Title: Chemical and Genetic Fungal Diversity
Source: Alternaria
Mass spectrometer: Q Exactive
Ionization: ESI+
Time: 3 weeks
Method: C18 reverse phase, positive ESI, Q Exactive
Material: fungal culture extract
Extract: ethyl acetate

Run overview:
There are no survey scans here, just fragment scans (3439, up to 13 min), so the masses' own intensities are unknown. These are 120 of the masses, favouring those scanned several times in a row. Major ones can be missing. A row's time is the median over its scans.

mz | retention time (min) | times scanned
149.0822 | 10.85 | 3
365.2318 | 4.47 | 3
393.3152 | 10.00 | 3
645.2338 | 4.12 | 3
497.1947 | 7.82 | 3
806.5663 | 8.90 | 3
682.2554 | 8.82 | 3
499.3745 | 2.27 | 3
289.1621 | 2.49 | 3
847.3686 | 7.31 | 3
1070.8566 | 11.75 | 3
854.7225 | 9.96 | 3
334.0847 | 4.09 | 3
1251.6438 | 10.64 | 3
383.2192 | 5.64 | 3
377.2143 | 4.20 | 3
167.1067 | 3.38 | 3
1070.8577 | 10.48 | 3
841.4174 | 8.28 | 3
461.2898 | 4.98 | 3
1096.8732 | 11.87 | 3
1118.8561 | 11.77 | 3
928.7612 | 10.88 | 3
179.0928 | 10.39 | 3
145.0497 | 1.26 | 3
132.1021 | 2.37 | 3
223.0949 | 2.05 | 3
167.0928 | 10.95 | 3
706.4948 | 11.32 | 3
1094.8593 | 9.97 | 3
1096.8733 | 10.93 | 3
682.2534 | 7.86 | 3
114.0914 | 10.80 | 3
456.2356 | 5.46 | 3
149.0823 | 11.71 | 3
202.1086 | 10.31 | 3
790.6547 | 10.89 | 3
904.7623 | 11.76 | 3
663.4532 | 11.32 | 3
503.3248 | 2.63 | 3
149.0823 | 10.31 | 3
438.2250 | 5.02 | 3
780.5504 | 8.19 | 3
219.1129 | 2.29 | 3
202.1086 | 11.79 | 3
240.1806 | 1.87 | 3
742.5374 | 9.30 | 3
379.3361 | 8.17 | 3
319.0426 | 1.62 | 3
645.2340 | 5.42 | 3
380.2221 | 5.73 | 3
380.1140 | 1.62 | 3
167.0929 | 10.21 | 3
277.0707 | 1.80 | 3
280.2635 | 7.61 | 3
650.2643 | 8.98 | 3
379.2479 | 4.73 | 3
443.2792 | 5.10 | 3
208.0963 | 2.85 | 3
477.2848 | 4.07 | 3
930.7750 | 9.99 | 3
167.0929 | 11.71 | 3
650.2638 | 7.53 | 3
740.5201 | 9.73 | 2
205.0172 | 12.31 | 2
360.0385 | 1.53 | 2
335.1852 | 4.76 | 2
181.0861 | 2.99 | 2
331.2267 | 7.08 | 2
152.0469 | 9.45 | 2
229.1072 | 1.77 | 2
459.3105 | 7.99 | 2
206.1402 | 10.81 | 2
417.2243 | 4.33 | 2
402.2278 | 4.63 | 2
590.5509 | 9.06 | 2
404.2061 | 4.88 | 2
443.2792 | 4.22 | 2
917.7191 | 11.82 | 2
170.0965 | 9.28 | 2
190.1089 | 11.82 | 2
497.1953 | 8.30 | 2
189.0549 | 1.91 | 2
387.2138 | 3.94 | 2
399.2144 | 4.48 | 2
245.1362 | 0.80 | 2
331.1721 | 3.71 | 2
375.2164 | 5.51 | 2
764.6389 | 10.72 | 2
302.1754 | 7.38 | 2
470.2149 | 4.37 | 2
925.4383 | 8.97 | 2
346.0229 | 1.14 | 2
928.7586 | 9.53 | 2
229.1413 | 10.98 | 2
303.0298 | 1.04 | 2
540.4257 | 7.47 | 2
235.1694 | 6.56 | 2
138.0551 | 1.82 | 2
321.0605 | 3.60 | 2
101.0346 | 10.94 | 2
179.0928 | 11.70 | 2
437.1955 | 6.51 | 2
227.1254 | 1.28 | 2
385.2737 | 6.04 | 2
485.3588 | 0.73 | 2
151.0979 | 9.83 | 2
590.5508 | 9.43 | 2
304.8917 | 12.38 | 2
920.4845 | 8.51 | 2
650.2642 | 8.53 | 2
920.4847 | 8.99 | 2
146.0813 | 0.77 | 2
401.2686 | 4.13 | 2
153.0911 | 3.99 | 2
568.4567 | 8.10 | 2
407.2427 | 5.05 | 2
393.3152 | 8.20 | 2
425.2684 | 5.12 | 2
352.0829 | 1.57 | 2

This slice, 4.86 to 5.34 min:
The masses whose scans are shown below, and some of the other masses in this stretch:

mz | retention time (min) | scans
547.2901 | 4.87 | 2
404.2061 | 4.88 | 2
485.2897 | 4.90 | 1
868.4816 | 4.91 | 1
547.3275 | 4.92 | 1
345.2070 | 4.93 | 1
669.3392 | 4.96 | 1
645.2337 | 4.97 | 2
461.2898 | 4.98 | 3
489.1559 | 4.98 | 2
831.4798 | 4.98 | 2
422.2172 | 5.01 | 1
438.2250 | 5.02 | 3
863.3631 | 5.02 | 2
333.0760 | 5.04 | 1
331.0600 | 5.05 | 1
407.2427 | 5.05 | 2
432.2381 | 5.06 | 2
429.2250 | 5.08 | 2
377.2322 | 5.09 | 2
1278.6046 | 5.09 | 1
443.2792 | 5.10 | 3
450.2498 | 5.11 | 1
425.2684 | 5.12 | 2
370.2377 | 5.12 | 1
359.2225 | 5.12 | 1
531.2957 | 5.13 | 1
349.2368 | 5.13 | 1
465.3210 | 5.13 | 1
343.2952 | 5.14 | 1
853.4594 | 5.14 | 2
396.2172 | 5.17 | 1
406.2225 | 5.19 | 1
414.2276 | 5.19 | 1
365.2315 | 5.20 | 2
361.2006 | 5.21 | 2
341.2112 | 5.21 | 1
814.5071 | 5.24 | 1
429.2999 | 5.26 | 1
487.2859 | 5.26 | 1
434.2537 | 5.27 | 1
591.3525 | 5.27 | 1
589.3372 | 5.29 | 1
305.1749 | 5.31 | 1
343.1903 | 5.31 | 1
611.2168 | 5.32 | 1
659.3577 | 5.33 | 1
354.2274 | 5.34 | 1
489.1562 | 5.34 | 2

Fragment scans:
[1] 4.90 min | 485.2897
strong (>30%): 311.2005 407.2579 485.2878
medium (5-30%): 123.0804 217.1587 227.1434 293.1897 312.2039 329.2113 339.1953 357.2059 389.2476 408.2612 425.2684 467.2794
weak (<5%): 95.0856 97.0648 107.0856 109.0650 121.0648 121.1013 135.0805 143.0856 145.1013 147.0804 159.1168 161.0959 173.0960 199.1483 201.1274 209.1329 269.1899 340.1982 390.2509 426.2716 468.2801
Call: Best ion formula, uncertain: C29H41O6+.
Peak assignments: 97.0648 C6H9O+; 107.0856 C8H11+; 109.0650 C7H9O+; 121.0648 C8H9O+; 123.0804 C8H11O+; 159.1168 C12H15+; 161.0959 C11H13O+; 173.0960 C12H13O+; 199.1483 C15H19+; 201.1274 C14H17O+; 217.1587 C15H21O+; 227.1434 C16H19O+; 269.1899 C19H25O+; 293.1897 C21H25O+; 311.2005 C21H27O2+; 329.2113 C21H29O3+; 339.1953 C22H27O3+; 357.2059 C22H29O4+; 389.2476 C27H33O2+; 407.2579 C27H35O3+ (loss of C2H6O3); 425.2684 C27H37O4+ (loss of C2H4O2); 467.2794 C29H39O5+ (loss of H2O); 485.2878 C29H41O6+ precursor

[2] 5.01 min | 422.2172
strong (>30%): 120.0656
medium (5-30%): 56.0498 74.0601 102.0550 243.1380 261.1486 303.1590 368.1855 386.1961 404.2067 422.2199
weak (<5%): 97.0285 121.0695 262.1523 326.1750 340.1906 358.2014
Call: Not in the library, but it fragments like a known compound (CCCCCCCC(=O)NC(CCO)C(=O)O) offset by +176.0473 = +C10H8O3. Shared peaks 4, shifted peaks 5. Ion C22H32NO7+, neutral C22H31NO7. Treat the relationship as a lead only.
Peak assignments: 56.0498 C3H6N+; 74.0601 C3H8NO+; 102.0550 C4H8NO2+; 120.0656 C4H10NO3+; 303.1590 C18H23O4+; 358.2014 C21H28NO4+ (loss of CH2O2 + H2O); 386.1961 C22H28NO5+ (loss of 2 H2O); 404.2067 C22H30NO6+ (loss of H2O); 422.2199 C22H32NO7+ precursor

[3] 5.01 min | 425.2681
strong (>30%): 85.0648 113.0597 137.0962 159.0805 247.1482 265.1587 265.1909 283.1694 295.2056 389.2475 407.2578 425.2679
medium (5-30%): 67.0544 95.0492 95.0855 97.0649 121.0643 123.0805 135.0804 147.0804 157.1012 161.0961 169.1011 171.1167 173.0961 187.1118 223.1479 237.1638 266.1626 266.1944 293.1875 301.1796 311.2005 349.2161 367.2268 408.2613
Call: Ion formula C27H37O4+; adduct and structure open.
Peak assignments: 67.0544 C5H7+; 85.0648 C5H9O+; 95.0492 C6H7O+; 95.0855 C7H11+; 97.0649 C6H9O+; 113.0597 C6H9O2+; 121.0643 C8H9O+; 123.0805 C8H11O+; 135.0804 C9H11O+; 137.0962 C9H13O+; 147.0804 C10H11O+; 157.1012 C12H13+; 159.0805 C11H11O+; 161.0961 C11H13O+; 169.1011 C13H13+; 171.1167 C13H15+; 173.0961 C12H13O+; 187.1118 C13H15O+; 223.1479 C17H19+; 237.1638 C18H21+; 247.1482 C19H19+; 265.1587 C19H21O+; 283.1694 C19H23O2+; 295.2056 C21H27O+; 301.1796 C19H25O3+; 311.2005 C21H27O2+; 349.2161 C24H29O2+ (loss of C3H8O2); 367.2268 C24H31O3+ (loss of C3H6O); 389.2475 C27H33O2+ (loss of 2 H2O); 407.2578 C27H35O3+ (loss of H2O); 425.2679 C27H37O4+ precursor

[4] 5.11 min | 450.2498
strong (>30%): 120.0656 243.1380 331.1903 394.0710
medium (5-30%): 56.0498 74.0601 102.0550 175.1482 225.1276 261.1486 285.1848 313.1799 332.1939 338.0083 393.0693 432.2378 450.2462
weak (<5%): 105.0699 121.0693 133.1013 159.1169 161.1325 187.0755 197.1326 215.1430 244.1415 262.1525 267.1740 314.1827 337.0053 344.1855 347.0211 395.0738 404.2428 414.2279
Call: Likely formula C24H35NO7 ([M+H]+, ion C24H36NO7+).
Peak assignments: 56.0498 C3H6N+; 74.0601 C3H8NO+; 102.0550 C4H8NO2+; 120.0656 C4H10NO3+; 175.1482 C13H19+; 225.1276 C16H17O+; 243.1380 C16H19O2+; 261.1486 C16H21O3+; 267.1740 C19H23O+; 285.1848 C19H25O2+; 313.1799 C20H25O3+; 331.1903 C20H27O4+; 432.2378 C24H34NO6+ (loss of H2O); 450.2462 C24H36NO7+ precursor

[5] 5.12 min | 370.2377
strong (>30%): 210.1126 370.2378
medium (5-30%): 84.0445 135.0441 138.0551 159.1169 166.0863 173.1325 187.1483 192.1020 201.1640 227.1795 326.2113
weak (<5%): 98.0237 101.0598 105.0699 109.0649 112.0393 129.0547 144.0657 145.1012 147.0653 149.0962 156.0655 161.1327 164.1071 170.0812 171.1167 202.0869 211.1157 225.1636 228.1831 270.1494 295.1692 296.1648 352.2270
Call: Ion formula C23H32NO3+; adduct and structure open.
Peak assignments: 84.0445 C4H6NO+; 98.0237 C4H4NO2+; 101.0598 C5H9O2+; 105.0699 C8H9+; 109.0649 C7H9O+; 112.0393 C5H6NO2+; 129.0547 C6H9O3+; 135.0441 C8H7O2+; 138.0551 C7H8NO2+; 144.0657 C6H10NO3+; 145.1012 C11H13+; 149.0962 C10H13O+; 156.0655 C7H10NO3+; 159.1169 C12H15+; 161.1327 C12H17+; 164.1071 C10H14NO+; 166.0863 C9H12NO2+; 170.0812 C8H12NO3+; 171.1167 C13H15+; 173.1325 C13H17+; 187.1483 C14H19+; 192.1020 C11H14NO2+; 201.1640 C15H21+; 202.0869 C12H12NO2+; 210.1126 C11H16NO3+; 225.1636 C17H21+; 227.1795 C17H23+; 270.1494 C17H20NO2+; 295.1692 C20H23O2+ (loss of C3H9NO); 296.1648 C19H22NO2+ (loss of C4H10O); 326.2113 C21H28NO2+ (loss of C2H4O); 352.2270 C23H30NO2+ (loss of H2O); 370.2378 C23H32NO3+ precursor

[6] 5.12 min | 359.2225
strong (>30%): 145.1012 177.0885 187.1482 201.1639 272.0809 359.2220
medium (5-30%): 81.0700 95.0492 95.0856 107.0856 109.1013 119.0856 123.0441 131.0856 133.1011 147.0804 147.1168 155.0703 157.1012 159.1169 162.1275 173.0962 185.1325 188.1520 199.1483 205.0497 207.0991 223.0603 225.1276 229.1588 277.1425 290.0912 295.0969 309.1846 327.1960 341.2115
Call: Ion formula C22H31O4+; adduct and structure open.
Peak assignments: 81.0700 C6H9+; 95.0492 C6H7O+; 95.0856 C7H11+; 107.0856 C8H11+; 109.1013 C8H13+; 119.0856 C9H11+; 123.0441 C7H7O2+; 131.0856 C10H11+; 133.1011 C10H13+; 145.1012 C11H13+; 147.0804 C10H11O+; 147.1168 C11H15+; 155.0703 C8H11O3+; 157.1012 C12H13+; 159.1169 C12H15+; 173.0962 C12H13O+; 185.1325 C14H17+; 187.1482 C14H19+; 199.1483 C15H19+; 201.1639 C15H21+; 205.0497 C11H9O4+; 225.1276 C16H17O+; 229.1588 C16H21O+; 277.1425 C16H21O4+ (loss of C6H10); 309.1846 C21H25O2+; 327.1960 C21H27O3+ (loss of CH4O); 341.2115 C22H29O3+ (loss of H2O); 359.2220 C22H31O4+ precursor

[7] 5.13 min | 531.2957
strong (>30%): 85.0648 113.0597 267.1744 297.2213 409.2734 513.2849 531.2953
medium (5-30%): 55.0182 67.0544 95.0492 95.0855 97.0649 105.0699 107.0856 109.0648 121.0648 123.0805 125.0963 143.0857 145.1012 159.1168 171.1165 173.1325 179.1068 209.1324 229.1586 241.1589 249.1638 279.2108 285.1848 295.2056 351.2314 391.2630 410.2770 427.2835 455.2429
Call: Ion formula C30H43O8+; adduct and structure open.
Peak assignments: 55.0182 C3H3O+; 67.0544 C5H7+; 85.0648 C5H9O+; 95.0492 C6H7O+; 95.0855 C7H11+; 97.0649 C6H9O+; 105.0699 C8H9+; 107.0856 C8H11+; 109.0648 C7H9O+; 113.0597 C6H9O2+; 121.0648 C8H9O+; 123.0805 C8H11O+; 125.0963 C8H13O+; 143.0857 C11H11+; 145.1012 C11H13+; 159.1168 C12H15+; 171.1165 C13H15+; 173.1325 C13H17+; 179.1068 C11H15O2+; 209.1324 C16H17+; 229.1586 C16H21O+; 241.1589 C17H21O+; 249.1638 C19H21+; 267.1744 C19H23O+; 279.2108 C21H27+; 285.1848 C19H25O2+; 295.2056 C21H27O+; 297.2213 C21H29O+; 351.2314 C24H31O2+; 391.2630 C27H35O2+; 409.2734 C27H37O3+; 427.2835 C27H39O4+; 455.2429 C27H35O6+ (loss of C3H8O2); 513.2849 C30H41O7+ (loss of H2O); 531.2953 C30H43O8+ precursor

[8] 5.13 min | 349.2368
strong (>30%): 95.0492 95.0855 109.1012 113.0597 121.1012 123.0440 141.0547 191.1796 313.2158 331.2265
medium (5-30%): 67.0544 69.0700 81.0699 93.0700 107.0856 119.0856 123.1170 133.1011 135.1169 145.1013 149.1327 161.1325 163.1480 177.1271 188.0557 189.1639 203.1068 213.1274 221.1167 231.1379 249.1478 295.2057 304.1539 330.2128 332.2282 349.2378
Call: Ion formula C21H33O4+; adduct and structure open. Class: Prenol lipids.
Peak assignments: 67.0544 C5H7+; 69.0700 C5H9+; 81.0699 C6H9+; 93.0700 C7H9+; 95.0492 C6H7O+; 95.0855 C7H11+; 107.0856 C8H11+; 109.1012 C8H13+; 113.0597 C6H9O2+; 119.0856 C9H11+; 121.1012 C9H13+; 123.0440 C7H7O2+; 123.1170 C9H15+; 133.1011 C10H13+; 135.1169 C10H15+; 141.0547 C7H9O3+; 145.1013 C11H13+; 149.1327 C11H17+; 161.1325 C12H17+; 163.1480 C12H19+; 177.1271 C12H17O+; 189.1639 C14H21+; 191.1796 C14H23+; 203.1068 C13H15O2+; 221.1167 C13H17O3+; 231.1379 C15H19O2+; 249.1478 C15H21O3+; 295.2057 C21H27O+ (loss of 3 H2O); 313.2158 C21H29O2+ (loss of 2 H2O); 331.2265 C21H31O3+ (loss of H2O); 349.2378 C21H33O4+ precursor

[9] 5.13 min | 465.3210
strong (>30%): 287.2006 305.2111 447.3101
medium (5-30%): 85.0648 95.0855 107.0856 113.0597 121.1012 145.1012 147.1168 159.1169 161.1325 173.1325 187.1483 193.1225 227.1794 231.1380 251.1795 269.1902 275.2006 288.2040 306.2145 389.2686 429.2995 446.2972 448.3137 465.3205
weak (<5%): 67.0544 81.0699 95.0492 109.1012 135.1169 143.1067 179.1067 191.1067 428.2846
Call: Ion formula C27H45O6+; adduct and structure open. Class: Steroids and steroid derivatives.
Peak assignments: 67.0544 C5H7+; 81.0699 C6H9+; 85.0648 C5H9O+; 95.0492 C6H7O+; 95.0855 C7H11+; 107.0856 C8H11+; 109.1012 C8H13+; 113.0597 C6H9O2+; 121.1012 C9H13+; 135.1169 C10H15+; 145.1012 C11H13+; 147.1168 C11H15+; 159.1169 C12H15+; 161.1325 C12H17+; 173.1325 C13H17+; 187.1483 C14H19+; 191.1067 C12H15O2+; 193.1225 C12H17O2+; 227.1794 C17H23+; 231.1380 C15H19O2+; 251.1795 C19H23+; 275.2006 C18H27O2+; 287.2006 C19H27O2+; 305.2111 C19H29O3+; 389.2686 C24H37O4+ (loss of C3H8O2); 429.2995 C27H41O4+ (loss of 2 H2O); 447.3101 C27H43O5+ (loss of H2O); 465.3205 C27H45O6+ precursor

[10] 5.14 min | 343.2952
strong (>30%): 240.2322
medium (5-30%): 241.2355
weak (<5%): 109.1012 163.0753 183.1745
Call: Ion formula C19H39N2O3+; adduct and structure open. Class: Carboxylic acids and derivatives.
Peak assignments: 109.1012 C8H13+; 240.2322 C15H30NO+

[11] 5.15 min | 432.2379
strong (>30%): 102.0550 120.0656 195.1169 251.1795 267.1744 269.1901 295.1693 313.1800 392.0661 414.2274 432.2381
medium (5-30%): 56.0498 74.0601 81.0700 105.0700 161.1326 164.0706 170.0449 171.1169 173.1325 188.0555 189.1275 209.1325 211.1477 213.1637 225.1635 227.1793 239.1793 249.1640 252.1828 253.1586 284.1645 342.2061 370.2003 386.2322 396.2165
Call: Ion formula C24H34NO6+; adduct and structure open.
Peak assignments: 56.0498 C3H6N+; 74.0601 C3H8NO+; 81.0700 C6H9+; 102.0550 C4H8NO2+; 105.0700 C8H9+; 120.0656 C4H10NO3+; 161.1326 C12H17+; 164.0706 C9H10NO2+; 170.0449 C7H8NO4+; 171.1169 C13H15+; 173.1325 C13H17+; 188.0555 C7H10NO5+; 189.1275 C13H17O+; 195.1169 C15H15+; 209.1325 C16H17+; 211.1477 C16H19+; 213.1637 C16H21+; 225.1635 C17H21+; 227.1793 C17H23+; 239.1793 C18H23+; 249.1640 C19H21+; 251.1795 C19H23+; 253.1586 C18H21O+; 267.1744 C19H23O+; 269.1901 C19H25O+; 284.1645 C18H22NO2+; 295.1693 C20H23O2+; 313.1800 C20H25O3+; 342.2061 C21H28NO3+ (loss of C3H6O3); 370.2003 C22H28NO4+ (loss of C2H6O2); 386.2322 C23H32NO4+ (loss of CH2O2); 396.2165 C24H30NO4+ (loss of 2 H2O); 414.2274 C24H32NO5+ (loss of H2O); 432.2381 C24H34NO6+ precursor

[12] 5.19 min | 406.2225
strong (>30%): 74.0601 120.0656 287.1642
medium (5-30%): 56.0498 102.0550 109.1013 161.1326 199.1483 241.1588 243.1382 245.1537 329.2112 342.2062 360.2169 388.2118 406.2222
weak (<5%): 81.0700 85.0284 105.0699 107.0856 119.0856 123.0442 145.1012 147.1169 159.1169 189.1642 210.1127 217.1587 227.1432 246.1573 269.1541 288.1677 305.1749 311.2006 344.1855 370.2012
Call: Likely formula C22H31NO6 ([M+H]+, ion C22H32NO6+). Class: Carboxylic acids and derivatives.
Peak assignments: 56.0498 C3H6N+; 74.0601 C3H8NO+; 102.0550 C4H8NO2+; 109.1013 C8H13+; 120.0656 C4H10NO3+; 161.1326 C12H17+; 199.1483 C15H19+; 210.1127 C11H16NO3+; 241.1588 C17H21O+; 243.1382 C16H19O2+; 245.1537 C16H21O2+; 287.1642 C18H23O3+; 329.2112 C21H29O3+ (loss of CH3NO3); 342.2062 C21H28NO3+ (loss of CH2O2 + H2O); 344.1855 C20H26NO4+ (loss of C2H6O2); 360.2169 C21H30NO4+ (loss of CH2O2); 388.2118 C22H30NO5+ (loss of H2O); 406.2222 C22H32NO6+ precursor

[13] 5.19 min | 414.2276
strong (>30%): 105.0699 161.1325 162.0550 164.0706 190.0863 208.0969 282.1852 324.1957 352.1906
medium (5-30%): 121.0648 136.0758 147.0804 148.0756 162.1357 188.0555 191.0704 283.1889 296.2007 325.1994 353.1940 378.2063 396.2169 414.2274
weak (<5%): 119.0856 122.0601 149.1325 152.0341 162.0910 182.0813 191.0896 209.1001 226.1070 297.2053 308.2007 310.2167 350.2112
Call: Ion formula C24H32NO5+; adduct and structure open.
Peak assignments: 105.0699 C8H9+; 121.0648 C8H9O+; 136.0758 C8H10NO+; 147.0804 C10H11O+; 148.0756 C9H10NO+; 152.0341 C7H6NO3+; 161.1325 C12H17+; 162.0550 C9H8NO2+; 164.0706 C9H10NO2+; 188.0555 C7H10NO5+; 190.0863 C11H12NO2+; 191.0704 C11H11O3+; 208.0969 C11H14NO3+; 282.1852 C19H24NO+; 296.2007 C20H26NO+; 308.2007 C21H26NO+; 324.1957 C21H26NO2+ (loss of C3H6O3); 352.1906 C22H26NO3+ (loss of C2H6O2); 378.2063 C24H28NO3+ (loss of 2 H2O); 396.2169 C24H30NO4+ (loss of H2O); 414.2274 C24H32NO5+ precursor

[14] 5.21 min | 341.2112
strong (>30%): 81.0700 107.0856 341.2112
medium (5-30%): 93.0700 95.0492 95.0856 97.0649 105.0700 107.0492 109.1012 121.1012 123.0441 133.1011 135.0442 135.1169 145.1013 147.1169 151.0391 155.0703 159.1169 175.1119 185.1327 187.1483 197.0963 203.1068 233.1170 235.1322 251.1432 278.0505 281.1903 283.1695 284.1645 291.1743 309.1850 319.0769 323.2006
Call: Ion formula C22H29O3+; adduct and structure open.
Peak assignments: 81.0700 C6H9+; 93.0700 C7H9+; 95.0492 C6H7O+; 95.0856 C7H11+; 97.0649 C6H9O+; 105.0700 C8H9+; 107.0492 C7H7O+; 107.0856 C8H11+; 109.1012 C8H13+; 121.1012 C9H13+; 123.0441 C7H7O2+; 133.1011 C10H13+; 135.0442 C8H7O2+; 135.1169 C10H15+; 145.1013 C11H13+; 147.1169 C11H15+; 151.0391 C8H7O3+; 155.0703 C8H11O3+; 159.1169 C12H15+; 175.1119 C12H15O+; 185.1327 C14H17+; 187.1483 C14H19+; 197.0963 C14H13O+; 203.1068 C13H15O2+; 233.1170 C14H17O3+; 235.1322 C14H19O3+; 251.1432 C18H19O+ (loss of C4H10O2); 281.1903 C20H25O+ (loss of C2H4O2); 283.1695 C19H23O2+ (loss of C3H6O); 291.1743 C21H23O+; 309.1850 C21H25O2+ (loss of CH4O); 323.2006 C22H27O2+ (loss of H2O); 341.2112 C22H29O3+ precursor

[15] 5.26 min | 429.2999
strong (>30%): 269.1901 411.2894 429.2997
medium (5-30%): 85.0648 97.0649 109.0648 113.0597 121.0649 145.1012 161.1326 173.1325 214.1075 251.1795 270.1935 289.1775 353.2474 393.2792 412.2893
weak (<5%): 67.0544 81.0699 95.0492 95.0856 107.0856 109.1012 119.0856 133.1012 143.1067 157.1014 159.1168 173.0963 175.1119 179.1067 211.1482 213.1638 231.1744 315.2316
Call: Ion formula C27H41O4+; adduct and structure open.
Peak assignments: 85.0648 C5H9O+; 95.0492 C6H7O+; 95.0856 C7H11+; 97.0649 C6H9O+; 107.0856 C8H11+; 109.0648 C7H9O+; 113.0597 C6H9O2+; 121.0649 C8H9O+; 145.1012 C11H13+; 161.1326 C12H17+; 173.0963 C12H13O+; 173.1325 C13H17+; 179.1067 C11H15O2+; 213.1638 C16H21+; 231.1744 C16H23O+; 251.1795 C19H23+; 269.1901 C19H25O+; 353.2474 C24H33O2+ (loss of C3H8O2); 393.2792 C27H37O2+ (loss of 2 H2O); 411.2894 C27H39O3+ (loss of H2O); 429.2997 C27H41O4+ precursor

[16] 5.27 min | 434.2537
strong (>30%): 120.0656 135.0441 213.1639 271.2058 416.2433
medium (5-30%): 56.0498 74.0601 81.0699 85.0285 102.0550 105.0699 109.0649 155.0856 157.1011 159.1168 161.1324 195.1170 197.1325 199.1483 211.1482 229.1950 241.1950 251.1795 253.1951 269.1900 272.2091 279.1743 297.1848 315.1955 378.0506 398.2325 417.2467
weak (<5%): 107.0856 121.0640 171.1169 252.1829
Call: Likely formula C24H35NO6 ([M+H]+, ion C24H36NO6+).
Peak assignments: 56.0498 C3H6N+; 74.0601 C3H8NO+; 81.0699 C6H9+; 85.0285 C4H5O2+; 102.0550 C4H8NO2+; 105.0699 C8H9+; 107.0856 C8H11+; 109.0649 C7H9O+; 120.0656 C4H10NO3+; 121.0640 C8H9O+; 135.0441 C8H7O2+; 155.0856 C12H11+; 157.1011 C12H13+; 159.1168 C12H15+; 161.1324 C12H17+; 171.1169 C13H15+; 195.1170 C15H15+; 197.1325 C15H17+; 199.1483 C15H19+; 211.1482 C16H19+; 213.1639 C16H21+; 229.1950 C17H25+; 241.1950 C18H25+; 251.1795 C19H23+; 253.1951 C19H25+; 269.1900 C19H25O+; 271.2058 C19H27O+; 297.1848 C20H25O2+; 315.1955 C20H27O3+; 398.2325 C24H32NO4+ (loss of 2 H2O); 416.2433 C24H34NO5+ (loss of H2O)

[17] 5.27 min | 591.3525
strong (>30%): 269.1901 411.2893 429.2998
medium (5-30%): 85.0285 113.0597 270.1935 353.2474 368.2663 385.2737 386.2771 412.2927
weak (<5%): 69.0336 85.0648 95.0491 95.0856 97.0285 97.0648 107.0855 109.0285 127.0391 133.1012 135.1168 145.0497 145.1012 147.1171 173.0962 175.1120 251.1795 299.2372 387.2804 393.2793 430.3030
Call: Likely formula C33H50O9 ([M+H]+, ion C33H51O9+). Class: Steroids and steroid derivatives.
Peak assignments: 85.0285 C4H5O2+; 85.0648 C5H9O+; 113.0597 C6H9O2+; 145.1012 C11H13+; 269.1901 C19H25O+; 353.2474 C24H33O2+; 385.2737 C25H37O3+; 411.2893 C27H39O3+; 429.2998 C27H41O4+

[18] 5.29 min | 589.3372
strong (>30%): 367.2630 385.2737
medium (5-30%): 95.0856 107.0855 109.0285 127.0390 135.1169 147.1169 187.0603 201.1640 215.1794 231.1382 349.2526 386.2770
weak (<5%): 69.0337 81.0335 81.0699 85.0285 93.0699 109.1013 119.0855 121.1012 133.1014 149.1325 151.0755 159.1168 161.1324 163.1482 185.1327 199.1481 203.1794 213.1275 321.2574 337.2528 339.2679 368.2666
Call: Likely formula C33H48O9 ([M+H]+, ion C33H49O9+).
Peak assignments: 69.0337 C4H5O+; 85.0285 C4H5O2+; 95.0856 C7H11+; 107.0855 C8H11+; 109.0285 C6H5O2+; 109.1013 C8H13+; 121.1012 C9H13+; 127.0390 C6H7O3+; 135.1169 C10H15+; 147.1169 C11H15+; 163.1482 C12H19+; 187.0603 C8H11O5+; 201.1640 C15H21+; 215.1794 C16H23+; 231.1382 C15H19O2+; 337.2528 C24H33O+; 349.2526 C25H33O+; 367.2630 C25H35O2+; 385.2737 C25H37O3+

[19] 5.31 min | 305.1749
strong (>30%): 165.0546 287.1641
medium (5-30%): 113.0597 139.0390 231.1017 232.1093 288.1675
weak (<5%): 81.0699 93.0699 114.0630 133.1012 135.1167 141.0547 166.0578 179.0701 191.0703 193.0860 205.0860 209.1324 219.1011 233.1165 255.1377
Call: Ion formula C18H25O4+; adduct and structure open.
Peak assignments: 113.0597 C6H9O2+; 133.1012 C10H13+; 139.0390 C7H7O3+; 165.0546 C9H9O3+; 205.0860 C12H13O3+; 231.1017 C14H15O3+ (loss of C4H10O); 287.1641 C18H23O3+ (loss of H2O)

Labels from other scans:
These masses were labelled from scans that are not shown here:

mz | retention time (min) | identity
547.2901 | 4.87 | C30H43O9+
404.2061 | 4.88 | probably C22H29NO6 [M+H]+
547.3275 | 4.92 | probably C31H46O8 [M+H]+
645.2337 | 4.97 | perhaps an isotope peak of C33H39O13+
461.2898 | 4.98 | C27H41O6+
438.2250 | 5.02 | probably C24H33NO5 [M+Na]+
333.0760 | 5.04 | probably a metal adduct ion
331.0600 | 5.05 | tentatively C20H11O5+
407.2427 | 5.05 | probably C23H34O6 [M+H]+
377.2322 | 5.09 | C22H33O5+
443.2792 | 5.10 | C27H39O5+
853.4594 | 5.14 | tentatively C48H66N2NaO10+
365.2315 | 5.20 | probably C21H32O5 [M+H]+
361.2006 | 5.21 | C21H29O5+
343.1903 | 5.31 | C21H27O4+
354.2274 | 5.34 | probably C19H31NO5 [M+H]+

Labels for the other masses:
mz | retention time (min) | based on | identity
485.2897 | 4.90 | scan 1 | tentatively C29H41O6+
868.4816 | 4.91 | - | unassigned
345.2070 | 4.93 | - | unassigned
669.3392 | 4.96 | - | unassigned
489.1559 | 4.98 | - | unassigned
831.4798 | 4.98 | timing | probably [2M+H]+ of the molecule that gives 438.2250 (C24H33NO5)
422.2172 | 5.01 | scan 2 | C22H32NO7+
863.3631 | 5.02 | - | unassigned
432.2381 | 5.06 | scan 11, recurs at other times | C24H34NO6+ (perhaps background, or a peak's tail)
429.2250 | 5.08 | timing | probably [M+Na]+ of the molecule that gives 407.2427 (C23H34O6)
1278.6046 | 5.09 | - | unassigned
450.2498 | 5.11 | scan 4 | probably C24H35NO7 [M+H]+
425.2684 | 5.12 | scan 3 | C27H37O4+
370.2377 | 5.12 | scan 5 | C23H32NO3+
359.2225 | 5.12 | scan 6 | C22H31O4+
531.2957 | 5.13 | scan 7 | C30H43O8+
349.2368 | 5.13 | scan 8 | C21H33O4+
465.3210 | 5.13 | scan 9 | C27H45O6+
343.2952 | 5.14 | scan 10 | C19H39N2O3+
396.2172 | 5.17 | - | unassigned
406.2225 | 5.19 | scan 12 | probably C22H31NO6 [M+H]+
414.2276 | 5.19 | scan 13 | C24H32NO5+
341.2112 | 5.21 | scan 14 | C22H29O3+
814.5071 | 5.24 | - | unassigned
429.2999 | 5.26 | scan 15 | C27H41O4+
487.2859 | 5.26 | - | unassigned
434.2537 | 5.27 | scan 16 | probably C24H35NO6 [M+H]+
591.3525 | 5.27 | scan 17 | probably C33H50O9 [M+H]+
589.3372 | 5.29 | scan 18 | probably C33H48O9 [M+H]+
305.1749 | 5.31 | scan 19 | C18H25O4+
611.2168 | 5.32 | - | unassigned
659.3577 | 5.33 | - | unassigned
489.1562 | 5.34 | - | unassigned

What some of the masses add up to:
- At 5.02 min, 2 masses probably come from one molecule, C24H33NO5: 438.2250 [M+Na]+ and 831.4798 [2M+H]+.
- At 5.05 min, 2 masses probably come from one molecule, C23H34O6: 407.2427 [M+H]+ and 429.2250 [M+Na]+.